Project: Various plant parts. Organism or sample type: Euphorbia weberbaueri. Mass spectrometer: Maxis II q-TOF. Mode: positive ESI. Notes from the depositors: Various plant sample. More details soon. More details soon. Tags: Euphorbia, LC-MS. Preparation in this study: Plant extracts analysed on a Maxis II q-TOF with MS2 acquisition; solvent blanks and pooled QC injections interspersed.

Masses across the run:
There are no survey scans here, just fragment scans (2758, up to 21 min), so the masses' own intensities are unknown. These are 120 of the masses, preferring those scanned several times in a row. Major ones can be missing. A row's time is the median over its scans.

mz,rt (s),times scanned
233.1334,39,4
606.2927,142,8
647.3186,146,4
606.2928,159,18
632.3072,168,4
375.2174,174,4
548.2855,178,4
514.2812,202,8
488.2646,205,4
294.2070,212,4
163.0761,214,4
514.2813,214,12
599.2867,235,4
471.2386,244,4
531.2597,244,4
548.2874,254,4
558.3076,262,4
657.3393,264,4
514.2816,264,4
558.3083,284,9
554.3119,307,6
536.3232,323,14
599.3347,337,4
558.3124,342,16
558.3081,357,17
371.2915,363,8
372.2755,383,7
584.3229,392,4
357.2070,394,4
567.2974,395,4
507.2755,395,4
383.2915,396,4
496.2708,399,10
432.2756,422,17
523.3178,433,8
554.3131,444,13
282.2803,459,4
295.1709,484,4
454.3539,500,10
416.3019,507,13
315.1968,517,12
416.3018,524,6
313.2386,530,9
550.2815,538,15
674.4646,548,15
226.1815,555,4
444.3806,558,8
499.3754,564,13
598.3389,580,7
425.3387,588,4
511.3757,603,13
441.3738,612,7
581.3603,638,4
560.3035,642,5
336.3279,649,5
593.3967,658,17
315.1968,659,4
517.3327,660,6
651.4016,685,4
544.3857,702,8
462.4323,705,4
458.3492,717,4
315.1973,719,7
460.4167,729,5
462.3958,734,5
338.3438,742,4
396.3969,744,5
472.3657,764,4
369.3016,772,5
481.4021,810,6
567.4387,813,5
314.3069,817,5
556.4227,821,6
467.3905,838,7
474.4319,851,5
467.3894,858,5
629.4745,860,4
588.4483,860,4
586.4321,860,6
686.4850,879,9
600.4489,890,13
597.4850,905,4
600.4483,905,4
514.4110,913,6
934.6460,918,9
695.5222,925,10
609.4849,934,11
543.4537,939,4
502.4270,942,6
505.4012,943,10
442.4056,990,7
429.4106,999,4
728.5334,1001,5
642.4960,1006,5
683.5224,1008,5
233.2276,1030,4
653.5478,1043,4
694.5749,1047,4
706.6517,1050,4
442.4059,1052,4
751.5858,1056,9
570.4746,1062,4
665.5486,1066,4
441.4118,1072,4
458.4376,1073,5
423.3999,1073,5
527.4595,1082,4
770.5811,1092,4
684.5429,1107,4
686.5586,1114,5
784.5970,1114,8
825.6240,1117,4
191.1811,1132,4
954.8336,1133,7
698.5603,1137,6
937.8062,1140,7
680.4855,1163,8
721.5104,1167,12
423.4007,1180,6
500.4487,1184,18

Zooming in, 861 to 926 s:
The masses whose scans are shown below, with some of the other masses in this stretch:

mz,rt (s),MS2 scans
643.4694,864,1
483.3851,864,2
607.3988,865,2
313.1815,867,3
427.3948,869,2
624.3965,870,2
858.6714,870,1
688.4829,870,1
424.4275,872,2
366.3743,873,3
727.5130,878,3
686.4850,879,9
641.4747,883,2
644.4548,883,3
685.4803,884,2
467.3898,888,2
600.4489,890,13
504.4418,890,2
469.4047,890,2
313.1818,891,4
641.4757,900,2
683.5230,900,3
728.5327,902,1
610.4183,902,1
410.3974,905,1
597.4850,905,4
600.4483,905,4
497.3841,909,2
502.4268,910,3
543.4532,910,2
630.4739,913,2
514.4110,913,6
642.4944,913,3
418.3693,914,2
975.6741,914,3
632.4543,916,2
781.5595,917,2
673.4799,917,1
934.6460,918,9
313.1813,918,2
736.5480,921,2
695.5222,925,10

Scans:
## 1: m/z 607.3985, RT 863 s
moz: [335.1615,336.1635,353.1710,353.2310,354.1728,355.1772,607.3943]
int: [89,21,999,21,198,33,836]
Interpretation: Likely formula C36H56O6 ([M+Na]+, ion C36H56NaO6+). Estimated probability 0.96. Class: Prenol lipids.
Annotated peaks: 335.1615: C20H24NaO3+; 607.3943: C36H56NaO6+ precursor
Ranked candidates for C36H56O6 [M+Na]+: 11% CCCCCCC=CCCCCCCCC(=O)OC1C(C)=CC23C(=O)C(C=C(CO)C(O)C12O)C1C(CC3C)C1(C)C; 5% CCCCCCC=CCCCCCCCC(=O)OCC1=CC2C(=O)C3(C=C(C)C(O)C3(O)C1O)C(C)CC1C2C1(C)C (in silico); 84% something else

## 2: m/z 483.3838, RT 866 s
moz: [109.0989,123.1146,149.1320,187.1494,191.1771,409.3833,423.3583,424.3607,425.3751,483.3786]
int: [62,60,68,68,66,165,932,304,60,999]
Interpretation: Likely formula C32H50O3 ([M+H]+, ion C32H51O3+). Estimated probability 0.92.
Annotated peaks: 149.1320: C11H17+; 187.1494: C14H19+; 191.1771: C14H23+; 409.3833: C30H49+ loss of C2H2O3; 423.3583: C30H47O+ loss of C2H4O2; 425.3751: C30H49O+ loss of C2H2O2; 483.3786: C32H51O3+ precursor

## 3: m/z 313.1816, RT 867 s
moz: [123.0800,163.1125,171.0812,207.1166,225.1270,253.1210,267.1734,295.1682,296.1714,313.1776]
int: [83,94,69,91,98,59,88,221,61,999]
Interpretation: Tentative composition C20H25O3+. This scan alone may not settle the call. Estimated probability 0.72.
Annotated peaks: 123.0800: C8H11O+; 163.1125: C11H15O+; 171.0812: C12H11O+; 207.1166: C16H15+; 225.1270: C16H17O+ loss of C4H8O2; 253.1210: C17H17O2+ loss of C3H8O; 267.1734: C19H23O+ loss of CH2O2; 295.1682: C20H23O2+ loss of H2O; 313.1776: C20H25O3+ precursor

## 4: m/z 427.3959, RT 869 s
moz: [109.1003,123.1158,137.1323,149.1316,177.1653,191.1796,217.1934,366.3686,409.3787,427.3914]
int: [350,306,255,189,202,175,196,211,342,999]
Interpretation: The ion is C30H51O+. This scan alone may not settle the call. Estimated probability 0.93.
Annotated peaks: 109.1003: C8H13+; 123.1158: C9H15+; 137.1323: C10H17+; 149.1316: C11H17+; 177.1653: C13H21+; 191.1796: C14H23+; 217.1934: C16H25+; 409.3787: C30H49+ loss of H2O; 427.3914: C30H51O+ precursor

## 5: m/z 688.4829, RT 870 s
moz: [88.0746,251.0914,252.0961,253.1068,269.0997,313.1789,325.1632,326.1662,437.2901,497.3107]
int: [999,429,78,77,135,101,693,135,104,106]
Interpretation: Fragments with one fitting formula: 88.0746 C4H10NO+. Tentative formulas, best first: C40H66NO8+, score 0.09. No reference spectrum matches.

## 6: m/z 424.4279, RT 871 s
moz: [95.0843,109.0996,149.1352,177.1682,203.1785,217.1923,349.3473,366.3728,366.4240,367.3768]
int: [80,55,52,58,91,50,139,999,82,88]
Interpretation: Tentative formulas, best first: C26H54N3O+, score 0.18. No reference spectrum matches.

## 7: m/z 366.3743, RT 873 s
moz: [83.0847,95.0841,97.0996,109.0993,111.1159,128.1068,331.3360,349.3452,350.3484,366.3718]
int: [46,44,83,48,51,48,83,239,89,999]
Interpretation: Tentatively the lipid FA 24:1 amide (C24H47NO, [M+H]+). Estimated probability 0.61.
Annotated peaks: 83.0847: C6H11+; 95.0841: C7H11+; 97.0996: C7H13+; 109.0993: C8H13+; 111.1159: C8H15+; 128.1068: C7H14NO+; 331.3360: C24H43+ loss of H2O + NH3; 349.3452: C24H45O+ loss of NH3; 366.3718: C24H48NO+ precursor

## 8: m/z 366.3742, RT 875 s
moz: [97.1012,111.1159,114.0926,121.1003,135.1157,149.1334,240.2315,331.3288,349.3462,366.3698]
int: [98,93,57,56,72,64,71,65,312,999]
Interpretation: The ion is C24H48NO+. Estimated probability 1.00. Class: Fatty Acyls.
Annotated peaks: 97.1012: C7H13+; 111.1159: C8H15+; 114.0926: C6H12NO+; 121.1003: C9H13+; 135.1157: C10H15+; 149.1334: C11H17+; 240.2315: C15H30NO+; 349.3462: C24H45O+ loss of NH3; 366.3698: C24H48NO+ precursor

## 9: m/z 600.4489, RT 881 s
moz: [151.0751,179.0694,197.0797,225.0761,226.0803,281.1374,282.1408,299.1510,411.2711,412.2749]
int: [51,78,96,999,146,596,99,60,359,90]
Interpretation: Tentative composition C33H62NO8+. Estimated probability 0.66.
Annotated peaks: 151.0751: C9H11O2+; 179.0694: C10H11O3+; 197.0797: C10H13O4+; 225.0761: C11H13O5+; 281.1374: C15H21O5+; 411.2711: C23H39O6+

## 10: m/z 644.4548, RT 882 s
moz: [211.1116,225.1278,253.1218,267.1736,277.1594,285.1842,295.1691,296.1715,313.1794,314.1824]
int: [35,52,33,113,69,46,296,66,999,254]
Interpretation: Tentative formulas, best first: C31H66NO12+, score 0.15. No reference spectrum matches.

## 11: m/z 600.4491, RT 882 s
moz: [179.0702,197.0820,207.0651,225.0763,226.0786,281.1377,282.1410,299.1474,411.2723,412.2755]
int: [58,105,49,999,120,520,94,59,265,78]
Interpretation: Tentative composition C33H62NO8+. Estimated probability 0.66.
Annotated peaks: 179.0702: C10H11O3+; 197.0820: C10H13O4+; 207.0651: C11H11O4+; 225.0763: C11H13O5+; 281.1377: C15H21O5+; 299.1474: C15H23O6+; 411.2723: C23H39O6+

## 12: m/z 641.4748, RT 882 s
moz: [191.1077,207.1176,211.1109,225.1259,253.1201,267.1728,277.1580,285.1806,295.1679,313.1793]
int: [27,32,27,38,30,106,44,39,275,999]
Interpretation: Tentative composition C40H65O6+. Estimated probability 0.58.
Annotated peaks: 267.1728: C19H23O+; 277.1580: C20H21O+; 295.1679: C20H23O2+; 313.1793: C20H25O3+

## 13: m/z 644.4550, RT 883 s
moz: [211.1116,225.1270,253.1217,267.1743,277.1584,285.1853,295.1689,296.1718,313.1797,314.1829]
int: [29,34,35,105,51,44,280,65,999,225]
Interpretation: Likely formula C38H58O7 ([M+NH4]+, ion C38H62NO7+). This scan alone may not settle the call. Estimated probability 0.86.
Annotated peaks: 267.1743: C19H23O+; 277.1584: C20H21O+; 285.1853: C19H25O2+; 295.1689: C20H23O2+; 313.1797: C20H25O3+

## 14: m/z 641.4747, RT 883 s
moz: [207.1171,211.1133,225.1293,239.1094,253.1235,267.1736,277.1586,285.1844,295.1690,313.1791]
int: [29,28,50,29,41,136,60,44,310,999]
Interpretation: Tentative composition C40H65O6+. Estimated probability 0.58.
Annotated peaks: 225.1293: C16H17O+; 253.1235: C17H17O2+; 267.1736: C19H23O+; 277.1586: C20H21O+; 285.1844: C19H25O2+; 295.1690: C20H23O2+; 313.1791: C20H25O3+

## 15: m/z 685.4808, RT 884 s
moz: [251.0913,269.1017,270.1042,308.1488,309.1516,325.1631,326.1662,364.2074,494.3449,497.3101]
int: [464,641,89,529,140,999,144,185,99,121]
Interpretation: Tentative composition C40H65N2O7+. Another ion of the same compound would help confirm this. Estimated probability 0.83.
Annotated peaks: 251.0913: C13H15O5+; 269.1017: C13H17O6+; 308.1488: C16H22NO5+; 325.1631: C17H25O6+; 494.3449: C28H48NO6+

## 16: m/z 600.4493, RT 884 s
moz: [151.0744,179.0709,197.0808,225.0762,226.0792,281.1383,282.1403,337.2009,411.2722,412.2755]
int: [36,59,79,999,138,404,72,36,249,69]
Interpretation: Tentative composition C33H62NO8+. Estimated probability 0.66.
Annotated peaks: 179.0709: C10H11O3+; 197.0808: C10H13O4+; 225.0762: C11H13O5+; 281.1383: C15H21O5+; 411.2722: C23H39O6+

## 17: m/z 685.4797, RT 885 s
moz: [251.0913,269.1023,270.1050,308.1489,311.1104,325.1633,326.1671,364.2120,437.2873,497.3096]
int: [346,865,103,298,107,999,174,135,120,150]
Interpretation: Tentative composition C40H65N2O7+. Another ion of the same compound would help confirm this. Estimated probability 0.84.
Annotated peaks: 251.0913: C13H15O5+; 269.1023: C13H17O6+; 308.1489: C16H22NO5+; 311.1104: C15H19O7+; 325.1633: C17H25O6+; 364.2120: C20H30NO5+; 437.2873: C25H41O6+

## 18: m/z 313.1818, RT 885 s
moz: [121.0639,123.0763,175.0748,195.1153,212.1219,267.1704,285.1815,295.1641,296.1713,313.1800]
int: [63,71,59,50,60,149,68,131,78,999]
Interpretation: The ion is C20H25O3+. This scan alone may not settle the call.

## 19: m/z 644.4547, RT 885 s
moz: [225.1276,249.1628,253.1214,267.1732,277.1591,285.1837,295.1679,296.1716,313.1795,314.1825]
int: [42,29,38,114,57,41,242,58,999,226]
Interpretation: Likely formula C38H58O7 ([M+NH4]+, ion C38H62NO7+). Estimated probability 0.93.
Annotated peaks: 225.1276: C16H17O+; 267.1732: C19H23O+; 277.1591: C20H21O+; 285.1837: C19H25O2+; 295.1679: C20H23O2+; 313.1795: C20H25O3+

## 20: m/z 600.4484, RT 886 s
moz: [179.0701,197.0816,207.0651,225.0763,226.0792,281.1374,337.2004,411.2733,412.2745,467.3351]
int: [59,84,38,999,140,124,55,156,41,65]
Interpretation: Tentative composition C33H62NO8+. Estimated probability 0.66.
Annotated peaks: 179.0701: C10H11O3+; 197.0816: C10H13O4+; 225.0763: C11H13O5+; 281.1374: C15H21O5+; 411.2733: C23H39O6+; 467.3351: C27H47O6+

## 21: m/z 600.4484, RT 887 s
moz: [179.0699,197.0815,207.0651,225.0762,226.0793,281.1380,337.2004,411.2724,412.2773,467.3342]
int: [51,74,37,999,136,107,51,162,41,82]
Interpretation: Tentative composition C33H62NO8+. Estimated probability 0.66.
Annotated peaks: 179.0699: C10H11O3+; 197.0815: C10H13O4+; 225.0762: C11H13O5+; 281.1380: C15H21O5+; 411.2724: C23H39O6+; 467.3342: C27H47O6+

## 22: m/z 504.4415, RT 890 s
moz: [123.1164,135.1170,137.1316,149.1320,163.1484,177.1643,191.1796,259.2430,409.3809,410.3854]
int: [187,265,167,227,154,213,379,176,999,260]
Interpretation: Likely formula C32H54O3 ([M+NH4]+, ion C32H58NO3+). Estimated probability 0.96. Class: Prenol lipids.
Annotated peaks: 123.1164: C9H15+; 135.1170: C10H15+; 137.1316: C10H17+; 149.1320: C11H17+; 163.1484: C12H19+; 177.1643: C13H21+; 191.1796: C14H23+; 259.2430: C19H31+; 409.3809: C30H49+

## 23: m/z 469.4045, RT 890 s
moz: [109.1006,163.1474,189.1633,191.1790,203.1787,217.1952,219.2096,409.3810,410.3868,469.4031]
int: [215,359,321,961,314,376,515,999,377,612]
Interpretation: The ion is C32H53O2+. Estimated probability 0.99. Class: Prenol lipids.
Annotated peaks: 109.1006: C8H13+; 163.1474: C12H19+; 189.1633: C14H21+; 191.1790: C14H23+; 203.1787: C15H23+; 217.1952: C16H25+; 219.2096: C16H27+; 409.3810: C30H49+ loss of C2H4O2; 469.4031: C32H53O2+ precursor

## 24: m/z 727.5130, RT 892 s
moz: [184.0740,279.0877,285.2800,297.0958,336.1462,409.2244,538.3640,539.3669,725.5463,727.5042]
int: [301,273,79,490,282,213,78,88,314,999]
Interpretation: No formula scored well. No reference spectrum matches.

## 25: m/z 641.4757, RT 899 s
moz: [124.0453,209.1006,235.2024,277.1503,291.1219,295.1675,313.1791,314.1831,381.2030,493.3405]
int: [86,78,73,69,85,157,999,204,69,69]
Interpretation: Tentative composition C40H65O6+. This scan alone may not settle the call. Estimated probability 0.75.
Annotated peaks: 209.1006: C8H17O6+; 235.2024: C16H27O+; 291.1219: C16H19O5+; 295.1675: C20H23O2+; 313.1791: C20H25O3+

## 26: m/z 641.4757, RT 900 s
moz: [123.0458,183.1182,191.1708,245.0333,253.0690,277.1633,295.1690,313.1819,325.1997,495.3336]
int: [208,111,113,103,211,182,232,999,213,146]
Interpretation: Tentative composition C40H65O6+. Estimated probability 0.65.
Annotated peaks: 183.1182: C14H15+; 253.0690: C12H13O6+; 277.1633: C13H25O6+; 295.1690: C20H23O2+; 313.1819: C20H25O3+; 325.1997: C18H29O5+

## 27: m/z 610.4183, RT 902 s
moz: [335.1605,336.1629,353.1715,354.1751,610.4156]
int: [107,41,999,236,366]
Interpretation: Tentative formulas, best first: C30H60NO11+, score 0.18. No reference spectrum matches.

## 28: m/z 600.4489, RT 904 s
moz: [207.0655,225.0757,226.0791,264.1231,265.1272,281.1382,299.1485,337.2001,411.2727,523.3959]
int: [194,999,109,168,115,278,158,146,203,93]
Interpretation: Tentative composition C33H62NO8+. Estimated probability 0.66.
Annotated peaks: 207.0655: C11H11O4+; 225.0757: C11H13O5+; 264.1231: C14H18NO4+; 265.1272: C11H21O7+; 281.1382: C15H21O5+; 299.1485: C15H23O6+; 411.2727: C23H39O6+; 523.3959: C31H55O6+ loss of C2H7NO2

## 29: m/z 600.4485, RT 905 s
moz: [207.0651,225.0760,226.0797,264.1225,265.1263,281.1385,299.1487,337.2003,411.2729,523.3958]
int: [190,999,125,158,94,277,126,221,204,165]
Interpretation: Tentative composition C33H62NO8+. Estimated probability 0.61.
Annotated peaks: 207.0651: C11H11O4+; 225.0760: C11H13O5+; 264.1225: C14H18NO4+; 265.1263: C11H21O7+; 281.1385: C15H21O5+; 299.1487: C15H23O6+; 411.2729: C23H39O6+; 523.3958: C31H55O6+ loss of C2H7NO2

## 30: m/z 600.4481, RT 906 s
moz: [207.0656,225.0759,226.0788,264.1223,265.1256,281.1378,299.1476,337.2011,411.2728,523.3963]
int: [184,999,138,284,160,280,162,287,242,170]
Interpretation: Tentative composition C33H62NO8+. Estimated probability 0.61.
Annotated peaks: 207.0656: C11H11O4+; 225.0759: C11H13O5+; 264.1223: C14H18NO4+; 265.1256: C11H21O7+; 281.1378: C15H21O5+; 299.1476: C15H23O6+; 411.2728: C23H39O6+; 523.3963: C31H55O6+ loss of C2H7NO2

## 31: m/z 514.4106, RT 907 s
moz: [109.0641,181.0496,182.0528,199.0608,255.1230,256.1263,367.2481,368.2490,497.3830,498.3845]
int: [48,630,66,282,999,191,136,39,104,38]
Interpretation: Likely formula C29H52O6 ([M+NH4]+, ion C29H56NO6+). Estimated probability 0.73.
Annotated peaks: 109.0641: C7H9O+; 181.0496: C9H9O4+; 199.0608: C9H11O5+; 255.1230: C13H19O5+; 497.3830: C29H53O6+ loss of NH3

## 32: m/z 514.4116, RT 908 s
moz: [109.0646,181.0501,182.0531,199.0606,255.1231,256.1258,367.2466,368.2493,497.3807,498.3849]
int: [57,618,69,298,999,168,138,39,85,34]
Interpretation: Likely formula C29H52O6 ([M+NH4]+, ion C29H56NO6+). Estimated probability 0.73.
Annotated peaks: 109.0646: C7H9O+; 181.0501: C9H9O4+; 199.0606: C9H11O5+; 255.1231: C13H19O5+; 497.3807: C29H53O6+ loss of NH3

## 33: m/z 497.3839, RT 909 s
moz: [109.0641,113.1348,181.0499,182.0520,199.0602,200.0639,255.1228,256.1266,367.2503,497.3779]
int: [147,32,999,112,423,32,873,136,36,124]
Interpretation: Elutes with scan 31, and together they fit one molecule, C29H52O6, as [M+NH4]+ there and [M+H]+ here. So this ion is probably C29H53O6+.
Annotated peaks: 109.0641: C7H9O+; 181.0499: C9H9O4+; 199.0602: C9H11O5+; 255.1228: C13H19O5+; 497.3779: C29H53O6+ precursor

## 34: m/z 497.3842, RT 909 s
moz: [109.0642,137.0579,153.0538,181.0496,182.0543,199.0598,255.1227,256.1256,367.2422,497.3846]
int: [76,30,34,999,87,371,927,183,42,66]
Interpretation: Comes out with scan 31, and together they fit one molecule, C29H52O6, as [M+NH4]+ there and [M+H]+ here. That would make the ion C29H53O6+.
Annotated peaks: 109.0642: C7H9O+; 181.0496: C9H9O4+; 199.0598: C9H11O5+; 255.1227: C13H19O5+; 497.3846: C29H53O6+ precursor

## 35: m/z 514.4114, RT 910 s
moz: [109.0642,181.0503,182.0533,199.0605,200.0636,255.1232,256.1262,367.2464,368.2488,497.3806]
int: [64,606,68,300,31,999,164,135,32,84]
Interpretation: Likely formula C29H52O6 ([M+NH4]+, ion C29H56NO6+). Estimated probability 0.73.
Annotated peaks: 109.0642: C7H9O+; 181.0503: C9H9O4+; 199.0605: C9H11O5+; 255.1232: C13H19O5+; 497.3806: C29H53O6+ loss of NH3

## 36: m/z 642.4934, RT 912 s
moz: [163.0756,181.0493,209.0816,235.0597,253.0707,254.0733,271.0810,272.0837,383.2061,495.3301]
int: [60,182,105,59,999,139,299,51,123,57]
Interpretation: Likely formula C36H64O8 ([M+NH4]+, ion C36H68NO8+). Estimated probability 0.95.
Annotated peaks: 163.0756: C10H11O2+; 181.0493: C9H9O4+; 209.0816: C11H13O4+; 235.0597: C12H11O5+; 253.0707: C12H13O6+; 271.0810: C12H15O7+

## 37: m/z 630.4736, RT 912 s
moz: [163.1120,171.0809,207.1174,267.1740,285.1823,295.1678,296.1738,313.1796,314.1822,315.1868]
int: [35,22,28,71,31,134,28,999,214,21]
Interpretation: Likely formula C38H60O6 ([M+NH4]+, ion C38H64NO6+). Estimated probability 0.99.
Annotated peaks: 267.1740: C19H23O+; 295.1678: C20H23O2+; 313.1796: C20H25O3+

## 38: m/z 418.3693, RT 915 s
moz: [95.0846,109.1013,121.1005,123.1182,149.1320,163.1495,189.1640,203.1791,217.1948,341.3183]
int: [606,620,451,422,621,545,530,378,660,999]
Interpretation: Likely formula C27H44O2 ([M+NH4]+, ion C27H48NO2+). Estimated probability 0.94. Class: Prenol lipids.
Annotated peaks: 95.0846: C7H11+; 109.1013: C8H13+; 121.1005: C9H13+; 123.1182: C9H15+; 149.1320: C11H17+; 163.1495: C12H19+; 189.1640: C14H21+; 203.1791: C15H23+; 217.1948: C16H25+; 341.3183: C25H41+ loss of C2H7NO2

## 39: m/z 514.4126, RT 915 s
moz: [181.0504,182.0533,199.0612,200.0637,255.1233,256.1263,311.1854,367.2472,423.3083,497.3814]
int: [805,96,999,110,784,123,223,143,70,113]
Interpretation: Tentative composition C29H56NO6+. This scan alone may not settle the call. Estimated probability 0.71.
Annotated peaks: 181.0504: C9H9O4+; 199.0612: C9H11O5+; 255.1233: C13H19O5+; 497.3814: C29H53O6+ loss of NH3

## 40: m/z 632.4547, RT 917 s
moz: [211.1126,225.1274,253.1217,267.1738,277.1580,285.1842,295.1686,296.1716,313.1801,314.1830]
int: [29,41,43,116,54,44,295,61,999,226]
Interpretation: Tentative composition C37H62NO7+. Estimated probability 0.67.
Annotated peaks: 225.1274: C16H17O+; 253.1217: C17H17O2+; 267.1738: C19H23O+; 277.1580: C20H21O+; 285.1842: C19H25O2+; 295.1686: C20H23O2+; 313.1801: C20H25O3+

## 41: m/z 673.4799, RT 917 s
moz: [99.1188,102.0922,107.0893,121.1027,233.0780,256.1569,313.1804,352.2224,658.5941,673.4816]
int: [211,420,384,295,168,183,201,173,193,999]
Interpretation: Fragments with one fitting formula: 121.1027 C9H13+. No formula scored well. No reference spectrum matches.

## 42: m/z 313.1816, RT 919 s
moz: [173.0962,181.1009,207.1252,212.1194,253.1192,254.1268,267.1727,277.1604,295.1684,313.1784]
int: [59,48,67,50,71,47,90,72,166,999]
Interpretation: Tentative composition C20H25O3+. Estimated probability 0.84.
Annotated peaks: 173.0962: C12H13O+; 181.1009: C14H13+; 253.1192: C17H17O2+ loss of C3H8O; 267.1727: C19H23O+ loss of CH2O2; 277.1604: C20H21O+ loss of 2 H2O; 295.1684: C20H23O2+ loss of H2O; 313.1784: C20H25O3+ precursor
Ranked candidates for C20H24O3 [M+H]+: 19% C#CC1(O)CCC2C3CC(=O)C4=CC(=O)CCC4C3CCC21C; 81% something else

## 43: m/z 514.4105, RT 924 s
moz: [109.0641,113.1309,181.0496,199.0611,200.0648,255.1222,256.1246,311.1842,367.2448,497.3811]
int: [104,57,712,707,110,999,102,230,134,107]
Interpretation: Likely formula C29H52O6 ([M+NH4]+, ion C29H56NO6+). Estimated probability 0.73.
Annotated peaks: 109.0641: C7H9O+; 113.1309: C8H17+; 181.0496: C9H9O4+; 199.0611: C9H11O5+; 255.1222: C13H19O5+; 497.3811: C29H53O6+ loss of NH3

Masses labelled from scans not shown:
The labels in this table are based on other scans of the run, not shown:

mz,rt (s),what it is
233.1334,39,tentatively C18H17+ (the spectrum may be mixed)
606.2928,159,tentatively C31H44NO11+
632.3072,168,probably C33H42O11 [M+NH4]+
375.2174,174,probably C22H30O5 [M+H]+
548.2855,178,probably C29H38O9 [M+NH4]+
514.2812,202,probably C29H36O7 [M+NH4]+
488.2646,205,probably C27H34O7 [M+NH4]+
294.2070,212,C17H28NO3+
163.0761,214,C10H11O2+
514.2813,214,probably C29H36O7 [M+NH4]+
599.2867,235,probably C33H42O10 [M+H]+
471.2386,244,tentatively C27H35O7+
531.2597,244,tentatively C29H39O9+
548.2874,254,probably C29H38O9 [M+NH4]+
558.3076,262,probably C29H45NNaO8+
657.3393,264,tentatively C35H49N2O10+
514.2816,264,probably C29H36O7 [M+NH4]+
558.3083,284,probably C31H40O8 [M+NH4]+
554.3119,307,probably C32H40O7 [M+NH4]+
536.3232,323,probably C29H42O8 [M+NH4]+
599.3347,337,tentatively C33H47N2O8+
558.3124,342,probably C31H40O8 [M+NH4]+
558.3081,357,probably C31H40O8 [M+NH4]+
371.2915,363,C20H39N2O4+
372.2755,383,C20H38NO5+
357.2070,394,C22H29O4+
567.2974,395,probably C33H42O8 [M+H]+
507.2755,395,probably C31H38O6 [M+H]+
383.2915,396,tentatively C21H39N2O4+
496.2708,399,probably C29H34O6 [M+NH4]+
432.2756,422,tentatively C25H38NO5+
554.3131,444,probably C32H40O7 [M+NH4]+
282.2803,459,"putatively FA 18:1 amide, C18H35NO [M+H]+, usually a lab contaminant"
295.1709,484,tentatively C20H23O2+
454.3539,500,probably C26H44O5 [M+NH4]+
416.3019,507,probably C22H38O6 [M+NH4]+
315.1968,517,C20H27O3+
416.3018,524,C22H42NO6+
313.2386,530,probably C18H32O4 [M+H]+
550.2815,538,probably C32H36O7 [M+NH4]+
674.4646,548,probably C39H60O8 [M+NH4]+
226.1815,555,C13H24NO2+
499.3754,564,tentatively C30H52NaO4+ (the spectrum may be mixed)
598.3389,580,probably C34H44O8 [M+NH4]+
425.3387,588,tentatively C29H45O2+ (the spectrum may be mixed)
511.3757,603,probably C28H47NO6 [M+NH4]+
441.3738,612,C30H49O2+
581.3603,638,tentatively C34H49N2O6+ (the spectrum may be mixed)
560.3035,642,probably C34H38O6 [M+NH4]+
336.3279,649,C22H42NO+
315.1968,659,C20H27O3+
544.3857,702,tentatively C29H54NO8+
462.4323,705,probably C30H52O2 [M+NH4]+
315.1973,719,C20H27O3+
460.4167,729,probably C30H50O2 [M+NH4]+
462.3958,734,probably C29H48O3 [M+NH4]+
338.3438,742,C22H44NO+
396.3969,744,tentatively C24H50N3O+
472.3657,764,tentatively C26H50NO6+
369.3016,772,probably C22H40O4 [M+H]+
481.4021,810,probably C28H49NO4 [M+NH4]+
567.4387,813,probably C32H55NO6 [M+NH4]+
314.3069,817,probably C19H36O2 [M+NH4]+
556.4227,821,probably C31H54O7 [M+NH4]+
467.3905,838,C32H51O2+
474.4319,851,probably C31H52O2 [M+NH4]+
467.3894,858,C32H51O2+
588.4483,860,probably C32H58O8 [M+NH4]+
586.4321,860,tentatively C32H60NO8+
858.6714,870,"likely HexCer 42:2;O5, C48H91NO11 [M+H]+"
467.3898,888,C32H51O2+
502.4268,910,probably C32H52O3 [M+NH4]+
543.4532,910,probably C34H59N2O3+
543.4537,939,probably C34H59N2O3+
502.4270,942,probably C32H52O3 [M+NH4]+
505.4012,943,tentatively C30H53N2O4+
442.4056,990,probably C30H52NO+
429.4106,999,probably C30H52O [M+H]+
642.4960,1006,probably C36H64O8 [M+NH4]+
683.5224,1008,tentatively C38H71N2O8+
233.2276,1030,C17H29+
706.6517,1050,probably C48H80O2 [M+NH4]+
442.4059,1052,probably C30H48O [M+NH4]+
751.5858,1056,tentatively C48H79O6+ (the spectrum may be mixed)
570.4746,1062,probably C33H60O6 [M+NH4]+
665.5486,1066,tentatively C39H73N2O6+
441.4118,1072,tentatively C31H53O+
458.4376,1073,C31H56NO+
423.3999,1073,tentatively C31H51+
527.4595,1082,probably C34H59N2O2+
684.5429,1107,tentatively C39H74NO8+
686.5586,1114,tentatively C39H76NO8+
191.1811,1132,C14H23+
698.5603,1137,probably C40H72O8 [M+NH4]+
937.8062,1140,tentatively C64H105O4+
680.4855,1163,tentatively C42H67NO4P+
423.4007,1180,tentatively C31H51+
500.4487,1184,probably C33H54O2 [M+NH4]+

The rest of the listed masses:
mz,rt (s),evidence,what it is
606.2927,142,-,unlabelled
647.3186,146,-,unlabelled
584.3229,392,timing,probably [M+NH4]+ of the molecule that gives 567.2974 (C33H42O8)
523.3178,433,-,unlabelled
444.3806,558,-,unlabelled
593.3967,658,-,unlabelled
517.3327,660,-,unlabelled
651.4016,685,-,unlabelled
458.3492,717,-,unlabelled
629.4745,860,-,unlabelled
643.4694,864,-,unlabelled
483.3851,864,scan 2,probably C32H50O3 [M+H]+
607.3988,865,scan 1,probably C36H56O6 [M+Na]+
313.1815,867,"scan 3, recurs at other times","tentatively C20H25O3+ (perhaps background, or a peak's tail)"
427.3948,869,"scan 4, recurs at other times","probably C30H51O+ (perhaps background, or a peak's tail)"
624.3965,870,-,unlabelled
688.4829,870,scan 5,unlabelled
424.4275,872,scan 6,unlabelled
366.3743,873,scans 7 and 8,"tentatively FA 24:1 amide, C24H47NO [M+H]+, usually a lab contaminant"
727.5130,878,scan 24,unlabelled
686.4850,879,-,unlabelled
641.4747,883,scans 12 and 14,tentatively C40H65O6+
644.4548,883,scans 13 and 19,probably C38H58O7 [M+NH4]+
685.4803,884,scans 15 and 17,tentatively C40H65N2O7+
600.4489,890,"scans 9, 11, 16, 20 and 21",tentatively C33H62NO8+
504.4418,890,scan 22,probably C32H54O3 [M+NH4]+
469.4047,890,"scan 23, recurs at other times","C32H53O2+ (perhaps background, or a peak's tail)"
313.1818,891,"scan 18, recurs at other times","probably C20H25O3+ (perhaps background, or a peak's tail)"
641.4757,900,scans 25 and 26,tentatively C40H65O6+
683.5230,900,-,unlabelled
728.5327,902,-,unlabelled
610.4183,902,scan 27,unlabelled
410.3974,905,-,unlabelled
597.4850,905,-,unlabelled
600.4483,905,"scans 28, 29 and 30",tentatively C33H62NO8+
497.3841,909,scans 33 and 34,probably C29H52O6 [M+H]+
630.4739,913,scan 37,probably C38H60O6 [M+NH4]+
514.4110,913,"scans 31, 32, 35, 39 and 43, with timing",probably [M+NH4]+ of the molecule that gives 497.3841 (C29H52O6)
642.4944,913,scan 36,probably C36H64O8 [M+NH4]+
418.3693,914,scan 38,probably C27H44O2 [M+NH4]+
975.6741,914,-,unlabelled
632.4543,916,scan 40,tentatively C37H62NO7+
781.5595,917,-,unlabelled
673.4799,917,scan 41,unlabelled
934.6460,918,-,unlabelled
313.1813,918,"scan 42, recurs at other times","tentatively C20H25O3+ (perhaps background, or a peak's tail)"
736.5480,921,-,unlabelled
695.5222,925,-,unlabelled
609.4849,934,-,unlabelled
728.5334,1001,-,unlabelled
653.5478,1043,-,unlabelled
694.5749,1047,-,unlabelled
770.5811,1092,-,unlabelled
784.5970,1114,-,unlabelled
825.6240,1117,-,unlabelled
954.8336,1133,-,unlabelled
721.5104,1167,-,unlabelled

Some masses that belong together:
- At 395 s, 2 masses probably come from one molecule, C33H42O8: 567.2974 [M+H]+ and 584.3229 [M+NH4]+.
- At 909 s, 2 masses probably come from one molecule, C29H52O6: 497.3841 [M+H]+ and 514.4110 [M+NH4]+.